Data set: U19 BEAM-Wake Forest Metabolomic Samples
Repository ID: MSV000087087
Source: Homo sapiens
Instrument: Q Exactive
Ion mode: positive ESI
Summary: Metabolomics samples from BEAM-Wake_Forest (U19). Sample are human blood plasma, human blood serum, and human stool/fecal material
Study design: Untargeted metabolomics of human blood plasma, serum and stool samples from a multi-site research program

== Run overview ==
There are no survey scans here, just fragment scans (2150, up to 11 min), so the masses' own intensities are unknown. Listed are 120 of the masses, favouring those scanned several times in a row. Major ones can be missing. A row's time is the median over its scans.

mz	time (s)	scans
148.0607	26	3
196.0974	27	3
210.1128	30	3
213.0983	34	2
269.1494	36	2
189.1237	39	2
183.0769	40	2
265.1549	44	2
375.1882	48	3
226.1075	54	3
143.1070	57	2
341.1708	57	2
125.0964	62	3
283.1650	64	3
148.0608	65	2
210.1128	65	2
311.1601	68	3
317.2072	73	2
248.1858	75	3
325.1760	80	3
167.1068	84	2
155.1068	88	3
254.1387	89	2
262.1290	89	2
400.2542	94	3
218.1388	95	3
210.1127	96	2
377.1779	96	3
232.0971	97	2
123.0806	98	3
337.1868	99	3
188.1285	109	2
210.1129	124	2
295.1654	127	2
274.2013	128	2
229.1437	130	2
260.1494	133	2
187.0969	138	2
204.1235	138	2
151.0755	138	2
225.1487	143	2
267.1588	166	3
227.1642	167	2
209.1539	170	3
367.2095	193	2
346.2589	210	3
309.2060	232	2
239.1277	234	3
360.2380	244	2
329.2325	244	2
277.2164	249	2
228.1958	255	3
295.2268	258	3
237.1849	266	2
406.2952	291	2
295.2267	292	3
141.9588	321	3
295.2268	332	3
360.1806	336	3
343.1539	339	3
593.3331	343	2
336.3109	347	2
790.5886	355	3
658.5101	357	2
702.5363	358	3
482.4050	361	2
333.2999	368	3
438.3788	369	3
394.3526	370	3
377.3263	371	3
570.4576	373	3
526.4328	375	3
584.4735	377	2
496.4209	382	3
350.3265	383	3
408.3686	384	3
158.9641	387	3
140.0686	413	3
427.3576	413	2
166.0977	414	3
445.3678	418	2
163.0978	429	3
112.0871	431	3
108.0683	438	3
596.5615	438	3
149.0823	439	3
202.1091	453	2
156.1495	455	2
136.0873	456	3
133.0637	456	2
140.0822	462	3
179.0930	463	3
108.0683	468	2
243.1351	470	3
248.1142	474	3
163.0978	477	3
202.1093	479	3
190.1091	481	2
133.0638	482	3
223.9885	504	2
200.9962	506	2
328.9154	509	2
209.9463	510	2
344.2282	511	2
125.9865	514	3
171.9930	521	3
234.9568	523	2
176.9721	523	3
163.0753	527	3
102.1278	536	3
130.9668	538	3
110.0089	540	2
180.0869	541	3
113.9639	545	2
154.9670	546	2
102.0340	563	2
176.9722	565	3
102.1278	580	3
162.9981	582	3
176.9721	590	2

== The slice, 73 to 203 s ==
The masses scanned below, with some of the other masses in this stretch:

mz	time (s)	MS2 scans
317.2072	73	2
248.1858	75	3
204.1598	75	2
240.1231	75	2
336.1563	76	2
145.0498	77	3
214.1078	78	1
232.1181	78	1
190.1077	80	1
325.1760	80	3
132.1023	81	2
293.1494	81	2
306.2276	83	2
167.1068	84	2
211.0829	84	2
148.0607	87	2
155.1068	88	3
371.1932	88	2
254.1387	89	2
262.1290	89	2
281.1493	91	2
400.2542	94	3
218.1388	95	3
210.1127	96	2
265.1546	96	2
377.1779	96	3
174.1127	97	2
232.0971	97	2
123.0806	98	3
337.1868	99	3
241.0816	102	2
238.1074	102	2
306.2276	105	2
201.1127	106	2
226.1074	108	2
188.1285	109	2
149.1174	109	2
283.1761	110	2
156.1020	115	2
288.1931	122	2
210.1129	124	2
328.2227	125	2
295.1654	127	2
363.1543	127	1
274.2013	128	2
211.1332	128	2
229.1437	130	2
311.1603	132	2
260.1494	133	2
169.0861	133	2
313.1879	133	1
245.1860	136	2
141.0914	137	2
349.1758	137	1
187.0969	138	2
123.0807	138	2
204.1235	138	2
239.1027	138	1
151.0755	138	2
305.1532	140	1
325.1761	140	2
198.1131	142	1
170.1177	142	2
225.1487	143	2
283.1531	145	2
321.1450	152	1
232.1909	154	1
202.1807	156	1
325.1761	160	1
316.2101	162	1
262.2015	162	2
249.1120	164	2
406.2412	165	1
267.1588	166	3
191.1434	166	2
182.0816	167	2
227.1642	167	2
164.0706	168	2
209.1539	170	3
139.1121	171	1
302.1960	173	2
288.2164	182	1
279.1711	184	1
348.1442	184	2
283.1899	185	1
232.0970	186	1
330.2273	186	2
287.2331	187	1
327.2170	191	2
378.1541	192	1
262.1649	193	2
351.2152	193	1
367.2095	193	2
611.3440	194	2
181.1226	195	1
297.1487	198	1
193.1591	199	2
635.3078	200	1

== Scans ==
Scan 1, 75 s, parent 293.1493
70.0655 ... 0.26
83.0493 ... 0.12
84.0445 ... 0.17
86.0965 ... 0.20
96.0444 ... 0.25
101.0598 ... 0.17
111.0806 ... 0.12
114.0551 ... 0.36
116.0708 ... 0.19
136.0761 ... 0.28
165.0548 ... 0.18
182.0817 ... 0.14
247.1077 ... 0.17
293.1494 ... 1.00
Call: Ion formula probably C15H21N2O4+.
Peak formulas, by exact mass: 293.1494 C15H21N2O4+ (precursor); 247.1077 C13H15N2O3+ (loss of C2H6O); 182.0817 C9H12NO3+ (loss of C6H9NO); 165.0548 C9H9O3+ (loss of C6H12N2O); 136.0761 C8H10NO+ (loss of C7H11NO3); 116.0708 C5H10NO2+ (loss of C10H11NO2); 114.0551 C5H8NO2+ (loss of C10H13NO2); 111.0806 C7H11O+ (loss of C8H10N2O3); 101.0598 C5H9O2+ (loss of C10H12N2O2); 96.0444 C5H6NO+ (loss of C10H15NO3); 86.0965 C5H12N+; 84.0445 C4H6NO+; 83.0493 C5H7O+; 70.0655 C4H8N+

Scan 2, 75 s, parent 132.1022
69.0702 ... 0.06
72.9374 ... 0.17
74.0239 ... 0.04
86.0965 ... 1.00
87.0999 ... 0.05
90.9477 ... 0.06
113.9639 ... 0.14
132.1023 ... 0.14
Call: C6H14NO2+; most likely C6H13NO2 as [M+H]+. No structure assigned. Class: Carboxylic acids and derivatives.
Chance of each structure for C6H13NO2 [M+H]+: Leucine, CC(C)CC(N)C(=O)O, p=11%; Isoleucine, CCC(C)C(N)C(=O)O, p=11%; Norleucine, CCCCC(N)C(=O)O, p=5%; something else, p=73%
Peak formulas, by exact mass: 132.1023 C6H14NO2+ (precursor); 86.0965 C5H12N+ (loss of CH2O2); 74.0239 C2H4NO2+ (loss of C4H10); 69.0702 C5H9+ (loss of CH5NO2)

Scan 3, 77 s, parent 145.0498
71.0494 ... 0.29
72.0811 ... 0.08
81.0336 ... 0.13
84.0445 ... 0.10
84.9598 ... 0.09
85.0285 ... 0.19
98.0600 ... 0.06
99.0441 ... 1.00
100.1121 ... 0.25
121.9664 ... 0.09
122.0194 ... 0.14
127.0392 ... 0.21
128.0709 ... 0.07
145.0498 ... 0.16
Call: The ion is C6H9O4+.
Peak formulas, by exact mass: 145.0498 C6H9O4+ (precursor); 127.0392 C6H7O3+ (loss of H2O); 99.0441 C5H7O2+ (loss of CH2O2); 85.0285 C4H5O2+ (loss of C2H4O2); 81.0336 C5H5O+ (loss of CH2O2 + H2O); 71.0494 C4H7O+ (loss of C2H2O3)

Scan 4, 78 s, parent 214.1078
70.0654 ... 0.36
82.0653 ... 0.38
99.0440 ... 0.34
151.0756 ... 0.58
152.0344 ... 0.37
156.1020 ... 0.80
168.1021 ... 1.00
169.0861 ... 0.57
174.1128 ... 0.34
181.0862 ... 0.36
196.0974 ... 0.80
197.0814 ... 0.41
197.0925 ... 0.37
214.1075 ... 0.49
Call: The ion is C10H16NO4+.
Peak formulas, by exact mass: 214.1075 C10H16NO4+ (precursor); 197.0814 C10H13O4+ (loss of NH3); 196.0974 C10H14NO3+ (loss of H2O); 169.0861 C9H13O3+ (loss of CH3NO); 168.1021 C9H14NO2+ (loss of CH2O2); 156.1020 C8H14NO2+ (loss of C2H2O2); 152.0344 C7H6NO3+; 151.0756 C9H11O2+ (loss of CH5NO2); 99.0440 C5H7O2+ (loss of C5H9NO2); 82.0653 C5H8N+ (loss of C5H8O4); 70.0654 C4H8N+ (loss of C6H8O4)

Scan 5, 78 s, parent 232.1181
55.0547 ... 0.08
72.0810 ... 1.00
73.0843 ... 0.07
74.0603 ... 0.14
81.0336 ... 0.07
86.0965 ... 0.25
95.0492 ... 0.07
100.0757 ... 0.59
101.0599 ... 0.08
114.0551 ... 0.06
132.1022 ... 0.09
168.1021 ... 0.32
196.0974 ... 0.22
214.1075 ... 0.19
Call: C10H18NO5+; most likely C10H17NO5 as [M+H]+. No structure assigned. Class: Carboxylic acids and derivatives.
Peak formulas, by exact mass: 214.1075 C10H16NO4+ (loss of H2O); 196.0974 C10H14NO3+ (loss of 2 H2O); 168.1021 C9H14NO2+ (loss of CH2O2 + H2O); 132.1022 C6H14NO2+ (loss of C4H4O3); 114.0551 C5H8NO2+ (loss of C5H10O3); 101.0599 C5H9O2+ (loss of C5H9NO3); 100.0757 C5H10NO+ (loss of C5H8O4); 95.0492 C6H7O+ (loss of C4H11NO4); 86.0965 C5H12N+ (loss of C5H6O5); 81.0336 C5H5O+ (loss of C5H13NO4); 74.0603 C3H8NO+ (loss of C7H10O4); 72.0810 C4H10N+ (loss of C6H8O5); 55.0547 C4H7+ (loss of C6H11NO5)

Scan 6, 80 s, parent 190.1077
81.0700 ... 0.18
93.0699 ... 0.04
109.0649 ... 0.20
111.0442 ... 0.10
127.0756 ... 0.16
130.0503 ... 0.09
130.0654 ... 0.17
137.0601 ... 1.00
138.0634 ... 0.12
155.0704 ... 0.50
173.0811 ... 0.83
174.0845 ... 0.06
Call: The ion is C8H16NO4+.
Peak formulas, by exact mass: 173.0811 C8H13O4+ (loss of NH3); 155.0704 C8H11O3+ (loss of H2O + NH3); 137.0601 C8H9O2+ (loss of 2 H2O + NH3); 127.0756 C7H11O2+ (loss of CH5NO2); 111.0442 C6H7O2+; 109.0649 C7H9O+; 93.0699 C7H9+; 81.0700 C6H9+ (loss of C2H7NO4)

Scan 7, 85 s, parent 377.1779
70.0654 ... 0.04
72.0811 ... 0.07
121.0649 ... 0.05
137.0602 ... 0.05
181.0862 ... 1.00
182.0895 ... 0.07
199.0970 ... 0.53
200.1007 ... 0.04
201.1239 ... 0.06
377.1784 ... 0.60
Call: Fragments with one fitting formula: 72.0811 C4H10N+. No confident formula. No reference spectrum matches.

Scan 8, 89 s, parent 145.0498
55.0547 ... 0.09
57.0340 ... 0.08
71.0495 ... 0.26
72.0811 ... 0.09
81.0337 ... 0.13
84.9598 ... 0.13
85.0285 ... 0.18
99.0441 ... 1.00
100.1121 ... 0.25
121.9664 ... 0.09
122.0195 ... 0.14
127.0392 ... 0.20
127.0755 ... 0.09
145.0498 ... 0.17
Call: The ion is C6H9O4+.
Peak formulas, by exact mass: 145.0498 C6H9O4+ (precursor); 127.0392 C6H7O3+ (loss of H2O); 99.0441 C5H7O2+ (loss of CH2O2); 85.0285 C4H5O2+ (loss of C2H4O2); 81.0337 C5H5O+ (loss of CH2O2 + H2O); 71.0495 C4H7O+ (loss of C2H2O3); 57.0340 C3H5O+ (loss of C3H4O3); 55.0547 C4H7+ (loss of C2H2O4)

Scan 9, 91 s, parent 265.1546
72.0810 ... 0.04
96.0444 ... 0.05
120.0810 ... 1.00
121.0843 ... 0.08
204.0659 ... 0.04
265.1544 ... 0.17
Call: Putatively Phenylalanylvaline (C14H20N2O3, [M+H]+): CC(C)C(NC(=O)C(N)Cc1ccccc1)C(=O)O.
Peak formulas, by exact mass: 265.1544 C14H21N2O3+ (precursor); 120.0810 C8H10N+ phenylalanine immonium; 72.0810 C4H10N+ valine immonium

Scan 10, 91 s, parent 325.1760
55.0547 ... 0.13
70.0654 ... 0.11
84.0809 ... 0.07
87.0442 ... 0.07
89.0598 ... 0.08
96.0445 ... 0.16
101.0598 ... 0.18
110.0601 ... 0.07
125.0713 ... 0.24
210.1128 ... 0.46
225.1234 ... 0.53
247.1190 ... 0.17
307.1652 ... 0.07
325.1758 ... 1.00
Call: C16H25N2O5+; most likely C16H24N2O5 as [M+H]+. No structure assigned.
Peak formulas, by exact mass: 325.1758 C16H25N2O5+ (precursor); 307.1652 C16H23N2O4+ (loss of H2O); 225.1234 C11H17N2O3+ (loss of C5H8O2); 210.1128 C11H16NO3+ (loss of C5H9NO2); 125.0713 C6H9N2O+; 110.0601 C6H8NO+; 101.0598 C5H9O2+; 96.0445 C5H6NO+; 89.0598 C4H9O2+; 87.0442 C4H7O2+; 84.0809 C5H10N+; 70.0654 C4H8N+; 55.0547 C4H7+

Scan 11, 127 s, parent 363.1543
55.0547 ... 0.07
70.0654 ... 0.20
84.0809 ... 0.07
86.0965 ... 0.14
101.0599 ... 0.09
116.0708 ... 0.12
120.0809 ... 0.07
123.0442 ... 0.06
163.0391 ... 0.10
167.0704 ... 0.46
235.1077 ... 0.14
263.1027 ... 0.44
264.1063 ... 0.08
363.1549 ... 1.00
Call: Fragments with one fitting formula: 123.0442 C7H7O2+, 120.0809 C8H10N+, 116.0708 C5H10NO2+, 101.0599 C5H9O2+, 86.0965 C5H12N+, 84.0809 C5H10N+, 70.0654 C4H8N+, 55.0547 C4H7+. Possible markers: 86.0965 (leucine or isoleucine immonium), 84.0809 (lysine or pipecolate immonium), 70.0654 (proline immonium). Candidate ion formulas, none certain: C18H23N2O6+, score 0.46. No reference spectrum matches.

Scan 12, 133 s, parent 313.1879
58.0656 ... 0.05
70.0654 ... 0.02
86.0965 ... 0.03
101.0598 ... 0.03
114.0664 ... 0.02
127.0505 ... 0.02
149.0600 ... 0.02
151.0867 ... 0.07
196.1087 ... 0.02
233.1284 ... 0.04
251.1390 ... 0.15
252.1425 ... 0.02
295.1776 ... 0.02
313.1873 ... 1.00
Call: Losses from the precursor: H2O to 295.1776. Candidate ion formulas, none certain: C14H25N4O4+, score 0.56. If right, neutral C14H24N4O4, [M+H]+. If C14H25N4O4+: fragment formulas: 295.1776 C14H23N4O3+, 251.1390 C13H19N2O3+, 233.1284 C13H17N2O2+, 196.1087 C9H14N3O2+, 151.0867 C8H11N2O+, 149.0600 C9H9O2+, 127.0505 C5H7N2O2+, 114.0664 C4H8N3O+, 101.0598 C5H9O2+, 86.0965 C5H12N+, 70.0654 C4H8N+, 58.0656 C3H8N+. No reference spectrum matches.

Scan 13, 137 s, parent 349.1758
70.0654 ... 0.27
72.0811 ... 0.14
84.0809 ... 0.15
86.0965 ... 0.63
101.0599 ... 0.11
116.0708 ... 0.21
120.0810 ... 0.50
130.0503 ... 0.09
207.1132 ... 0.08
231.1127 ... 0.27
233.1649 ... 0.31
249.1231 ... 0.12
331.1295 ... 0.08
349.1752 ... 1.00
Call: C18H25N2O5+; most likely C18H24N2O5 as [M+H]+. No structure assigned.
Peak formulas, by exact mass: 349.1752 C18H25N2O5+ (precursor); 249.1231 C13H17N2O3+ (loss of C5H8O2); 233.1649 C14H21N2O+ (loss of C4H4O4); 231.1127 C13H15N2O2+ (loss of C5H10O3); 207.1132 C11H15N2O2+ (loss of C7H10O3); 130.0503 C5H8NO3+; 120.0810 C8H10N+; 116.0708 C5H10NO2+; 101.0599 C5H9O2+; 86.0965 C5H12N+; 84.0809 C5H10N+; 72.0811 C4H10N+; 70.0654 C4H8N+

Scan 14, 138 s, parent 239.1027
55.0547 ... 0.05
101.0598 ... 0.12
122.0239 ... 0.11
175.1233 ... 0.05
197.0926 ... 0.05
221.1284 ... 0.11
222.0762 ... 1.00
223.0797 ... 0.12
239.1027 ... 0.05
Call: The ion is C11H15N2O4+.
Peak formulas, by exact mass: 239.1027 C11H15N2O4+ (precursor); 222.0762 C11H12NO4+ (loss of NH3); 197.0926 C9H13N2O3+ (loss of C2H2O); 122.0239 C6H4NO2+ (loss of C5H11NO2); 101.0598 C5H9O2+ (loss of C6H6N2O2); 55.0547 C4H7+ (loss of C7H8N2O4)

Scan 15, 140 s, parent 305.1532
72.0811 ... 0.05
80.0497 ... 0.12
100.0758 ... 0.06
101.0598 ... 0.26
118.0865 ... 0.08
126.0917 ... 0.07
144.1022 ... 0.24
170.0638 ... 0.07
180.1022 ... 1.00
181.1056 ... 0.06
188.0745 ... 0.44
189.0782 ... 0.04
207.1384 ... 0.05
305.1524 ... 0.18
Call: C13H25N2O4S+; most likely C13H24N2O4S as [M+H]+. No structure assigned.
Peak formulas, by exact mass: 305.1524 C13H25N2O4S+ (precursor); 207.1384 C13H19O2+; 188.0745 C8H14NO2S+ (loss of C5H11NO2); 180.1022 C10H14NO2+; 170.0638 C8H12NOS+ (loss of C5H13NO3); 144.1022 C7H14NO2+ (loss of C6H11NO2S); 126.0917 C7H12NO+ (loss of C6H13NO3S); 118.0865 C5H12NO2+ (loss of C8H13NO2S); 101.0598 C5H9O2+; 100.0758 C5H10NO+; 80.0497 C5H6N+; 72.0811 C4H10N+

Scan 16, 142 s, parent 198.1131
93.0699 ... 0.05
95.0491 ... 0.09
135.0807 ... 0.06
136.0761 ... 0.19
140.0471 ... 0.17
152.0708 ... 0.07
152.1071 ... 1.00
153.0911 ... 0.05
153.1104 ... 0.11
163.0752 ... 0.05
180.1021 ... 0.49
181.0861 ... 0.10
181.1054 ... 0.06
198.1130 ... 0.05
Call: The ion is C10H16NO3+.
Peak formulas, by exact mass: 198.1130 C10H16NO3+ (precursor); 181.0861 C10H13O3+ (loss of NH3); 180.1021 C10H14NO2+ (loss of H2O); 163.0752 C10H11O2+ (loss of H2O + NH3); 153.0911 C9H13O2+ (loss of CH3NO); 152.1071 C9H14NO+ (loss of CH2O2); 152.0708 C8H10NO2+ (loss of C2H6O); 140.0471 C7H8O3+•; 136.0761 C8H10NO+ (loss of C2H6O2); 135.0807 C9H11O+ (loss of CH5NO2); 95.0491 C6H7O+ (loss of C4H9NO2); 93.0699 C7H9+ (loss of C3H7NO3)

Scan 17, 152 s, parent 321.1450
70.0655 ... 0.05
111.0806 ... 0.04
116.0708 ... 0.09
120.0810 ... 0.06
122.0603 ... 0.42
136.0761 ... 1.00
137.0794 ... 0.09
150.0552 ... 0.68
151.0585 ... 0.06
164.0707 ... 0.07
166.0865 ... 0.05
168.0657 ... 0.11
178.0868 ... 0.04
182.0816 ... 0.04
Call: Formula only (level 4): C16H20N2O5, [M+H]+.
Peak formulas, by exact mass: 182.0816 C9H12NO3+ (loss of C7H9NO2); 178.0868 C10H12NO2+ (loss of C6H9NO3); 168.0657 C8H10NO3+ (loss of C8H11NO2); 166.0865 C9H12NO2+ (loss of C7H9NO3); 164.0707 C9H10NO2+ (loss of C7H11NO3); 150.0552 C8H8NO2+ (loss of C8H13NO3); 136.0761 C8H10NO+ (loss of C8H11NO4); 122.0603 C7H8NO+ (loss of C9H13NO4); 120.0810 C8H10N+; 116.0708 C5H10NO2+; 111.0806 C7H11O+; 70.0655 C4H8N+

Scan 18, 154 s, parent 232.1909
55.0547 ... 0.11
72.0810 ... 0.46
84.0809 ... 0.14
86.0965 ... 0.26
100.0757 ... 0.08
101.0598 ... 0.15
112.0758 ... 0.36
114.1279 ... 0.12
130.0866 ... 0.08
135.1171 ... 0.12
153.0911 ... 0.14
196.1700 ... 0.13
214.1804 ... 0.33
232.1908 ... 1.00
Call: C12H26NO3+; most likely C12H25NO3 as [M+H]+. No structure assigned.
Peak formulas, by exact mass: 232.1908 C12H26NO3+ (precursor); 214.1804 C12H24NO2+ (loss of H2O); 196.1700 C12H22NO+ (loss of 2 H2O); 135.1171 C10H15+; 130.0866 C6H12NO2+ (loss of C6H14O); 114.1279 C7H16N+ (loss of C5H10O3); 112.0758 C6H10NO+; 101.0598 C5H9O2+ (loss of C7H17NO); 100.0757 C5H10NO+ (loss of C7H16O2); 86.0965 C5H12N+ (loss of C7H14O3); 84.0809 C5H10N+ (loss of C7H16O3); 72.0810 C4H10N+ (loss of C8H16O3); 55.0547 C4H7+ (loss of C8H19NO3)

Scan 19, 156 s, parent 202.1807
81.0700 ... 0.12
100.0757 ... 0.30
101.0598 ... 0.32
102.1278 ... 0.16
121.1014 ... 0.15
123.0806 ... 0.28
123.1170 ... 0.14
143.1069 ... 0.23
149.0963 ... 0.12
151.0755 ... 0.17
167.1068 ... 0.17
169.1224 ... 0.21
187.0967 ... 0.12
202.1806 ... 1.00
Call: Ion formula probably C11H24NO2+.
Chance of each structure: gamma-Undecalactone, CCCCCCCC1CCC(=O)O1 as [M+NH4]+, p=7%; 5-(hexylamino)pentanoic acid, CCCCCCNCCCCC(=O)O as [M+H]+, p=4%; something else, p=89%
Peak formulas, by exact mass: 202.1806 C11H24NO2+ (precursor); 143.1069 C8H15O2+ (loss of C3H9N); 123.1170 C9H15+; 121.1014 C9H13+; 102.1278 C6H16N+ (loss of C5H8O2); 101.0598 C5H9O2+ (loss of C6H15N); 100.0757 C5H10NO+ (loss of C6H14O); 81.0700 C6H9+

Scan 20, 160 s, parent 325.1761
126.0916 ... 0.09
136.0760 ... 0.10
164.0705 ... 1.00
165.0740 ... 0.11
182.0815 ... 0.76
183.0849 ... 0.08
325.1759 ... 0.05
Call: Ion formula probably C16H25N2O5+. Another ion of the same compound would help confirm this.
Peak formulas, by exact mass: 325.1759 C16H25N2O5+ (precursor); 182.0815 C9H12NO3+ (loss of C7H13NO2); 164.0705 C9H10NO2+ (loss of C7H15NO3); 136.0760 C8H10NO+ (loss of C8H15NO4); 126.0916 C7H12NO+ (loss of C9H13NO4)

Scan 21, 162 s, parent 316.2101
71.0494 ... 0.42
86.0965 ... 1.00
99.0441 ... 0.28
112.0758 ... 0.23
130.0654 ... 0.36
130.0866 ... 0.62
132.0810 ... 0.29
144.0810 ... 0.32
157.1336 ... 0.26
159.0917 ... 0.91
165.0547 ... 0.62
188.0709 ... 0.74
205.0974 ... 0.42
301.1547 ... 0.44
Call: Fragments with one fitting formula: 157.1336 C8H17N2O+, 144.0810 C10H10N+, 132.0810 C9H10N+, 130.0654 C9H8N+, 112.0758 C6H10NO+, 99.0441 C5H7O2+, 86.0965 C5H12N+, 71.0494 C4H7O+. Possible markers: 130.0654 (indole methylene), 86.0965 (leucine or isoleucine immonium). No confident formula. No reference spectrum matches.

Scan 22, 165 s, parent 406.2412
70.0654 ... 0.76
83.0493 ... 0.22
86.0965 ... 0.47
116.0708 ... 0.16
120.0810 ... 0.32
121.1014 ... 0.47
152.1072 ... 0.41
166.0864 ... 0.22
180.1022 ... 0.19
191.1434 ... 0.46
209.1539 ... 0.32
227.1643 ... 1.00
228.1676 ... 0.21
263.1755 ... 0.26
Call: Candidate ion formulas, none certain: C23H36NO3S+, score 0.70. If right, neutral C23H35NO3S, [M+H]+. If C23H36NO3S+: assigned product ions: 227.1643 C13H23O3+, 209.1539 C13H21O2+, 191.1434 C13H19O+, 180.1022 C10H14NO2+, 166.0864 C9H12NO2+, 152.1072 C9H14NO+, 121.1014 C9H13+, 120.0810 C8H10N+, 116.0708 C5H10NO2+, 86.0965 C5H12N+, 83.0493 C5H7O+, 70.0654 C4H8N+. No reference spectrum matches.

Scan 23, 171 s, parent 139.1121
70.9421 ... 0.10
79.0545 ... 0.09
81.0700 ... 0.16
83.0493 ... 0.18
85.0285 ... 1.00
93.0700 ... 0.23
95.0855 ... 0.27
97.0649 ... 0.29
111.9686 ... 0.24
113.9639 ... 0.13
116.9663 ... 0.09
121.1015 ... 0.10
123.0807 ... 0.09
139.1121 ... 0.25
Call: Ion formula probably C9H15O+.

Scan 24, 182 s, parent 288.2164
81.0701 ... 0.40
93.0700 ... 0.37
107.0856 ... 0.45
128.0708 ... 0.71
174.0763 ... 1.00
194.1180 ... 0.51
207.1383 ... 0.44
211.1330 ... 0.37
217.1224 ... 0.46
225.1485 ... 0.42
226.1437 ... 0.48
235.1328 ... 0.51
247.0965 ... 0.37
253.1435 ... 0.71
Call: Ion formula probably C15H30NO4+. This scan alone may not settle the call.
Peak formulas, by exact mass: 226.1437 C12H20NO3+; 225.1485 C13H21O3+; 211.1330 C12H19O3+; 207.1383 C13H19O2+; 174.0763 C7H12NO4+ (loss of C8H18); 128.0708 C6H10NO2+ (loss of C9H20O2); 107.0856 C8H11+; 93.0700 C7H9+; 81.0701 C6H9+

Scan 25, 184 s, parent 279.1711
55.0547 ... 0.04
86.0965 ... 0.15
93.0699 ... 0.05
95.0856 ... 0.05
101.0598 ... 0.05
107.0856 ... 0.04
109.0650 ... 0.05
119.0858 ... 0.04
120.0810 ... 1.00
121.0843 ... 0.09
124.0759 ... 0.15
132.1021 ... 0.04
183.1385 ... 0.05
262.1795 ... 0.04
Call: C15H23N2O3+; most likely C15H22N2O3 as [M+H]+. No structure assigned. Class: Carboxylic acids and derivatives.
Peak formulas, by exact mass: 183.1385 C11H19O2+ (loss of C4H4N2O); 132.1021 C6H14NO2+ (loss of C9H9NO); 124.0759 C7H10NO+ (loss of C8H13NO2); 120.0810 C8H10N+ (loss of C7H13NO3); 119.0858 C9H11+ (loss of C6H12N2O3); 109.0650 C7H9O+ (loss of C8H14N2O2); 107.0856 C8H11+ (loss of C7H12N2O3); 101.0598 C5H9O2+ (loss of C10H14N2O); 95.0856 C7H11+ (loss of C8H12N2O3); 93.0699 C7H9+ (loss of C8H14N2O3); 86.0965 C5H12N+ (loss of C10H11NO3); 55.0547 C4H7+

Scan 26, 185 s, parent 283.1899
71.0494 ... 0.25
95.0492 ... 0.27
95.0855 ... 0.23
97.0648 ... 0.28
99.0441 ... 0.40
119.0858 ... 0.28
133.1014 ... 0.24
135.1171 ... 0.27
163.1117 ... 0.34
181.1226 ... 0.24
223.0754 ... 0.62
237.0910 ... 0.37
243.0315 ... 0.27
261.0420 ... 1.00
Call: Fragments with one fitting formula: 163.1117 C11H15O+, 135.1171 C10H15+, 133.1014 C10H13+, 119.0858 C9H11+, 99.0441 C5H7O2+, 97.0648 C6H9O+, 95.0855 C7H11+, 95.0492 C6H7O+, 71.0494 C4H7O+. No confident formula. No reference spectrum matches.

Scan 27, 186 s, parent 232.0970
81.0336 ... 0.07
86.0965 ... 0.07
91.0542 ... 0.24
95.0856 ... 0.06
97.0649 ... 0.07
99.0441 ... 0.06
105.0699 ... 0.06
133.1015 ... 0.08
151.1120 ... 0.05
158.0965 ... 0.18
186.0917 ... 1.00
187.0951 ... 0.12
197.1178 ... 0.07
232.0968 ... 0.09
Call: Ion formula probably C13H14NO3+. This spectrum alone may not be enough to confirm it.
Peak formulas, by exact mass: 232.0968 C13H14NO3+ (precursor); 186.0917 C12H12NO+ (loss of CH2O2); 158.0965 C11H12N+ (loss of C2H2O3); 133.1015 C10H13+ (loss of C3HNO3); 105.0699 C8H9+ (loss of C5H5NO3); 99.0441 C5H7O2+ (loss of C8H7NO); 97.0649 C6H9O+ (loss of C7H5NO2); 95.0856 C7H11+ (loss of C6H3NO3); 91.0542 C7H7+ (loss of C6H7NO3); 81.0336 C5H5O+ (loss of C8H9NO2)

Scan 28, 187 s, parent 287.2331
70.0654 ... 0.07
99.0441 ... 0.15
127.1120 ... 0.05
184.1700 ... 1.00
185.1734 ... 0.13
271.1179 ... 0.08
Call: Likely carboxymethyl-dimethyl-[3-(octanoylamino)propyl]azanium, CCCCCCCC(=O)NCCC[N+](C)(C)CC(=O)[O-] (C15H30N2O3, [M+H]+). Class: Carboxylic acids and derivatives.
Chance of each structure for C15H30N2O3 [M+H]+: carboxymethyl-dimethyl-[3-(octanoylamino)propyl]azanium, CCCCCCCC(=O)NCCC[N+](C)(C)CC(=O)[O-], p=73%; something else, p=27%
Peak formulas, by exact mass: 184.1700 C11H22NO+ (loss of C4H9NO2); 127.1120 C8H15O+ (loss of C7H16N2O2); 99.0441 C5H7O2+ (loss of C10H24N2O); 70.0654 C4H8N+

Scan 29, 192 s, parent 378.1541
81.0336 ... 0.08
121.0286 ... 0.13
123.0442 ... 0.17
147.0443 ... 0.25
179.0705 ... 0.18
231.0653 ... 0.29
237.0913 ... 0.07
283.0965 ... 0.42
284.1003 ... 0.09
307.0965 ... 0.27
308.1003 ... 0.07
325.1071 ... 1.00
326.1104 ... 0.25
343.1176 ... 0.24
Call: C19H24NO7+; most likely C19H20O7 as [M+NH4]+. No structure assigned.
Peak formulas, by exact mass: 343.1176 C19H19O6+ (loss of H2O + NH3); 325.1071 C19H17O5+ (loss of 2 H2O + NH3); 307.0965 C19H15O4+; 283.0965 C17H15O4+; 237.0913 C16H13O2+; 231.0653 C13H11O4+ (loss of C6H13NO3); 179.0705 C10H11O3+ (loss of C9H13NO4); 147.0443 C9H7O2+; 123.0442 C7H7O2+; 121.0286 C7H5O2+; 81.0336 C5H5O+

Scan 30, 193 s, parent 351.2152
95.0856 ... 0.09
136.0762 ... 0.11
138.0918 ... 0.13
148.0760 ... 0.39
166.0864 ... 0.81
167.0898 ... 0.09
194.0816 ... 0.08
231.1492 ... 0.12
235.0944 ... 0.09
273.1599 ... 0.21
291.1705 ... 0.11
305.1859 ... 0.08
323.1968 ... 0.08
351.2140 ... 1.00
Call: Fragments with one fitting formula: 138.0918 C8H12NO+, 136.0762 C8H10NO+, 95.0856 C7H11+. No confident formula. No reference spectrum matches.

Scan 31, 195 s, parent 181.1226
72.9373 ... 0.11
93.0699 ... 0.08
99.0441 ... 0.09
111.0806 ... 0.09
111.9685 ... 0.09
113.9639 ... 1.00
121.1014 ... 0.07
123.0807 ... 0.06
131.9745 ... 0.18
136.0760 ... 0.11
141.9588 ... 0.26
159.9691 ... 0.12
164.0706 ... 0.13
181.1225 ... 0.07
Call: The ion is C11H17O2+. This scan alone may not settle the call. Much of the strong signal is not assigned to this ion.

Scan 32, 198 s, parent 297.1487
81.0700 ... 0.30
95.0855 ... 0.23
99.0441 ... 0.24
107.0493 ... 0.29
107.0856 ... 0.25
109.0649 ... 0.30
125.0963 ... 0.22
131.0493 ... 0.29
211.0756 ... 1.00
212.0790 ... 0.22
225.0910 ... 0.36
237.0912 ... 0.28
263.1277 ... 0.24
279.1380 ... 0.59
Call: The ion is C19H21O3+.
Peak formulas, by exact mass: 279.1380 C19H19O2+ (loss of H2O); 237.0912 C16H13O2+ (loss of C3H8O); 225.0910 C15H13O2+ (loss of C4H8O); 211.0756 C14H11O2+ (loss of C5H10O); 131.0493 C9H7O+ (loss of C10H14O2); 125.0963 C8H13O+ (loss of C11H8O2); 109.0649 C7H9O+ (loss of C12H12O2); 107.0856 C8H11+ (loss of C11H10O3); 107.0493 C7H7O+ (loss of C12H14O2); 99.0441 C5H7O2+ (loss of C14H14O); 95.0855 C7H11+; 81.0700 C6H9+

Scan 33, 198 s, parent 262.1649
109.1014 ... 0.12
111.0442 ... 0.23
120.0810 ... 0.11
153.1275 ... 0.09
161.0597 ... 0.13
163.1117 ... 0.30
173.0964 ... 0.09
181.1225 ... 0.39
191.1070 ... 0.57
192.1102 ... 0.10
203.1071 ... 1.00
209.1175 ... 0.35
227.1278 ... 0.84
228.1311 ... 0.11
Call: The ion is C12H24NO5+.
Peak formulas, by exact mass: 227.1278 C12H19O4+ (loss of H2O + NH3); 209.1175 C12H17O3+ (loss of 2 H2O + NH3); 191.1070 C12H15O2+; 181.1225 C11H17O2+; 173.0964 C12H13O+; 163.1117 C11H15O+; 153.1275 C10H17O+ (loss of C2H7NO4); 111.0442 C6H7O2+; 109.1014 C8H13+ (loss of C4H11NO5)

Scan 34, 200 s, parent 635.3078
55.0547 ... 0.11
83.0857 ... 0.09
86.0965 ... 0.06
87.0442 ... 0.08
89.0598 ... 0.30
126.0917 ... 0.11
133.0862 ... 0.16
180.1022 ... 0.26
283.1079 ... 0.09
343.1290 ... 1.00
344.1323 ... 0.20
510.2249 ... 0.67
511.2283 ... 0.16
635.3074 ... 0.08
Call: C34H43N4O8+; most likely C34H42N4O8 as [M+H]+. No structure assigned. Class: Tetrapyrroles and derivatives.
Peak formulas, by exact mass: 635.3074 C34H43N4O8+ (precursor); 510.2249 C27H32N3O7+ (loss of C7H11NO); 343.1290 C18H19N2O5+; 283.1079 C16H15N2O3+; 180.1022 C10H14NO2+; 126.0917 C7H12NO+; 87.0442 C4H7O2+; 86.0965 C5H12N+; 83.0857 C6H11+; 55.0547 C4H7+

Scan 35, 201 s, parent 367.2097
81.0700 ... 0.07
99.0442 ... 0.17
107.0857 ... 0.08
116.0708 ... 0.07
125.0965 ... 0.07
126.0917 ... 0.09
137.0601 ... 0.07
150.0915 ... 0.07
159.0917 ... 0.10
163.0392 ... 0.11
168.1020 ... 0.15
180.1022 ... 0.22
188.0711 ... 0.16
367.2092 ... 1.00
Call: Candidate ion formulas, none certain: C16H27N6O4+, score 0.51. If right, neutral C16H26N6O4, [M+H]+. If C16H27N6O4+: peaks explained: 188.0711 C11H10NO2+, 180.1022 C10H14NO2+, 168.1020 C9H14NO2+, 163.0392 C9H7O3+, 159.0917 C10H11N2+, 150.0915 C9H12NO+, 137.0601 C8H9O2+, 126.0917 C7H12NO+, 125.0965 C8H13O+, 116.0708 C5H10NO2+, 107.0857 C8H11+, 99.0442 C5H7O2+, 81.0700 C6H9+. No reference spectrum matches.

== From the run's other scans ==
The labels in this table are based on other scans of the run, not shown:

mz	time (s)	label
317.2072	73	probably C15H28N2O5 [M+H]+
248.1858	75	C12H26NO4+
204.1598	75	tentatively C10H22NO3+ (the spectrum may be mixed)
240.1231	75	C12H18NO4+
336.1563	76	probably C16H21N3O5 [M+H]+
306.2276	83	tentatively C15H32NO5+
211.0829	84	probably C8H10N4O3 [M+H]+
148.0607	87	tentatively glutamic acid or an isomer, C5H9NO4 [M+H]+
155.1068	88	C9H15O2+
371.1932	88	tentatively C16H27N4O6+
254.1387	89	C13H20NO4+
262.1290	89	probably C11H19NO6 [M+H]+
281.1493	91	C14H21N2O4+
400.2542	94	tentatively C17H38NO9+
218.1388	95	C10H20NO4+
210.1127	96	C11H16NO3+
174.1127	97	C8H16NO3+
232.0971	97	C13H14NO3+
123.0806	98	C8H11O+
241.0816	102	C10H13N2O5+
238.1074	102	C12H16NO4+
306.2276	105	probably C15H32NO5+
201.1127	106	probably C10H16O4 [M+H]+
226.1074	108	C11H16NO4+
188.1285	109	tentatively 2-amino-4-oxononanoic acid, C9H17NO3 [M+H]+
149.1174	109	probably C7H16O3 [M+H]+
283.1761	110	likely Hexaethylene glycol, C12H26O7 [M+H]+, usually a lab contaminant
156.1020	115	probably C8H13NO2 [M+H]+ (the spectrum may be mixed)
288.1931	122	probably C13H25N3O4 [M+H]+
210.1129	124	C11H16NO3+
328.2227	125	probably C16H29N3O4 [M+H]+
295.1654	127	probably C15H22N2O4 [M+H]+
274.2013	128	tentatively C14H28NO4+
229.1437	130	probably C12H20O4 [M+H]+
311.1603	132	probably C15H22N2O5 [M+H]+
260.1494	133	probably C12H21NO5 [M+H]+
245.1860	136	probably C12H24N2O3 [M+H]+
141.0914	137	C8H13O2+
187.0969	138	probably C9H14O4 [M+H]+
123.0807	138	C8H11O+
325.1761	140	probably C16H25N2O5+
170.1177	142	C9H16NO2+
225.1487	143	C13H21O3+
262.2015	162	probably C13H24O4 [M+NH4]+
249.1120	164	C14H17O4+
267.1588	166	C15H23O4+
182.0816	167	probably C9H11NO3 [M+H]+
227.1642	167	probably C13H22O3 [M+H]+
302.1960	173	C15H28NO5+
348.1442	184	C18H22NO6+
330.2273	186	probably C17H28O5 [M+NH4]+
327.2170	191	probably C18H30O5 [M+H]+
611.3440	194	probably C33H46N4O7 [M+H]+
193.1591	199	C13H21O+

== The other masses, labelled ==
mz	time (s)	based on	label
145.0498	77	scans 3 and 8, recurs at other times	C6H9O4+ (perhaps background, or a peak's tail)
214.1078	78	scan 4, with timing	probably [M+H-H2O]+ of the molecule that gives 232.1181 (C10H17NO5)
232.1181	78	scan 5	probably C10H17NO5 [M+H]+
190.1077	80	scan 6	C8H16NO4+
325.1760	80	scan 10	probably C16H24N2O5 [M+H]+
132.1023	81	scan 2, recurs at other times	probably C6H13NO2 [M+H]+ (perhaps background, or a peak's tail)
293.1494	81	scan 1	tentatively C15H21N2O4+
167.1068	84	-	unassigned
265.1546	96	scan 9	putatively Phenylalanylvaline, C14H20N2O3 [M+H]+
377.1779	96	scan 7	unassigned
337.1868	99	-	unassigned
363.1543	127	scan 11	unassigned
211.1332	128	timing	probably [M+H-H2O]+ of the molecule that gives 229.1437 (C12H20O4)
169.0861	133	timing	probably [M+H-H2O]+ of the molecule that gives 187.0969 (C9H14O4)
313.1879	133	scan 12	unassigned
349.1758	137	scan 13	probably C18H24N2O5 [M+H]+
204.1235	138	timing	probably [M+NH4]+ of the molecule that gives 187.0969 (C9H14O4)
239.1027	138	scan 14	C11H15N2O4+
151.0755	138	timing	probably [M+H-2H2O]+ of the molecule that gives 187.0969 (C9H14O4)
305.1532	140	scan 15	probably C13H24N2O4S [M+H]+
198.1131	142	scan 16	C10H16NO3+
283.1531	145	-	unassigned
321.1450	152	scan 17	probably C16H20N2O5 [M+H]+
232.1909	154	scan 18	probably C12H25NO3 [M+H]+
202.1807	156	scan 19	tentatively C11H24NO2+
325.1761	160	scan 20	tentatively C16H25N2O5+
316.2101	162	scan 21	unassigned
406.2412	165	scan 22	unassigned
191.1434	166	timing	probably [M+H-2H2O]+ of the molecule that gives 227.1642 (C13H22O3)
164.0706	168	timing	probably [M+H-H2O]+ of the molecule that gives 182.0816 (C9H11NO3)
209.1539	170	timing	probably [M+H-H2O]+ of the molecule that gives 227.1642 (C13H22O3)
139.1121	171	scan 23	tentatively C9H15O+
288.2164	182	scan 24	tentatively C15H30NO4+
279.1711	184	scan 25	probably C15H22N2O3 [M+H]+
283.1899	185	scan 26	unassigned
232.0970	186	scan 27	tentatively C13H14NO3+
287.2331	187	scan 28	likely carboxymethyl-dimethyl-[3-(octanoylamino)propyl]azanium, C15H30N2O3 [M+H]+, usually a lab contaminant
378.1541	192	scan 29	probably C19H20O7 [M+NH4]+
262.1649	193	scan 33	C12H24NO5+
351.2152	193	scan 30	unassigned
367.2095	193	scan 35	unassigned
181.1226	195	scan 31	probably C11H17O2+ (the spectrum may be mixed)
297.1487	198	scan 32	C19H21O3+
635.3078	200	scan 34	probably C34H42N4O8 [M+H]+

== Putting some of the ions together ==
- At 78 s, 2 masses probably come from one molecule, C10H17NO5: 232.1181 [M+H]+ and 214.1078 [M+H-H2O]+.
- At 130 s, 2 masses probably come from one molecule, C12H20O4: 229.1437 [M+H]+ and 211.1332 [M+H-H2O]+.
- At 138 s, 4 masses probably come from one molecule, C9H14O4: 187.0969 [M+H]+, 204.1235 [M+NH4]+, 169.0861 [M+H-H2O]+ and 151.0755 [M+H-2H2O]+.
- At 167 s, 2 masses probably come from one molecule, C9H11NO3: 182.0816 [M+H]+ and 164.0706 [M+H-H2O]+.
- At 167 s, 3 masses probably come from one molecule, C13H22O3: 227.1642 [M+H]+, 209.1539 [M+H-H2O]+ and 191.1434 [M+H-2H2O]+.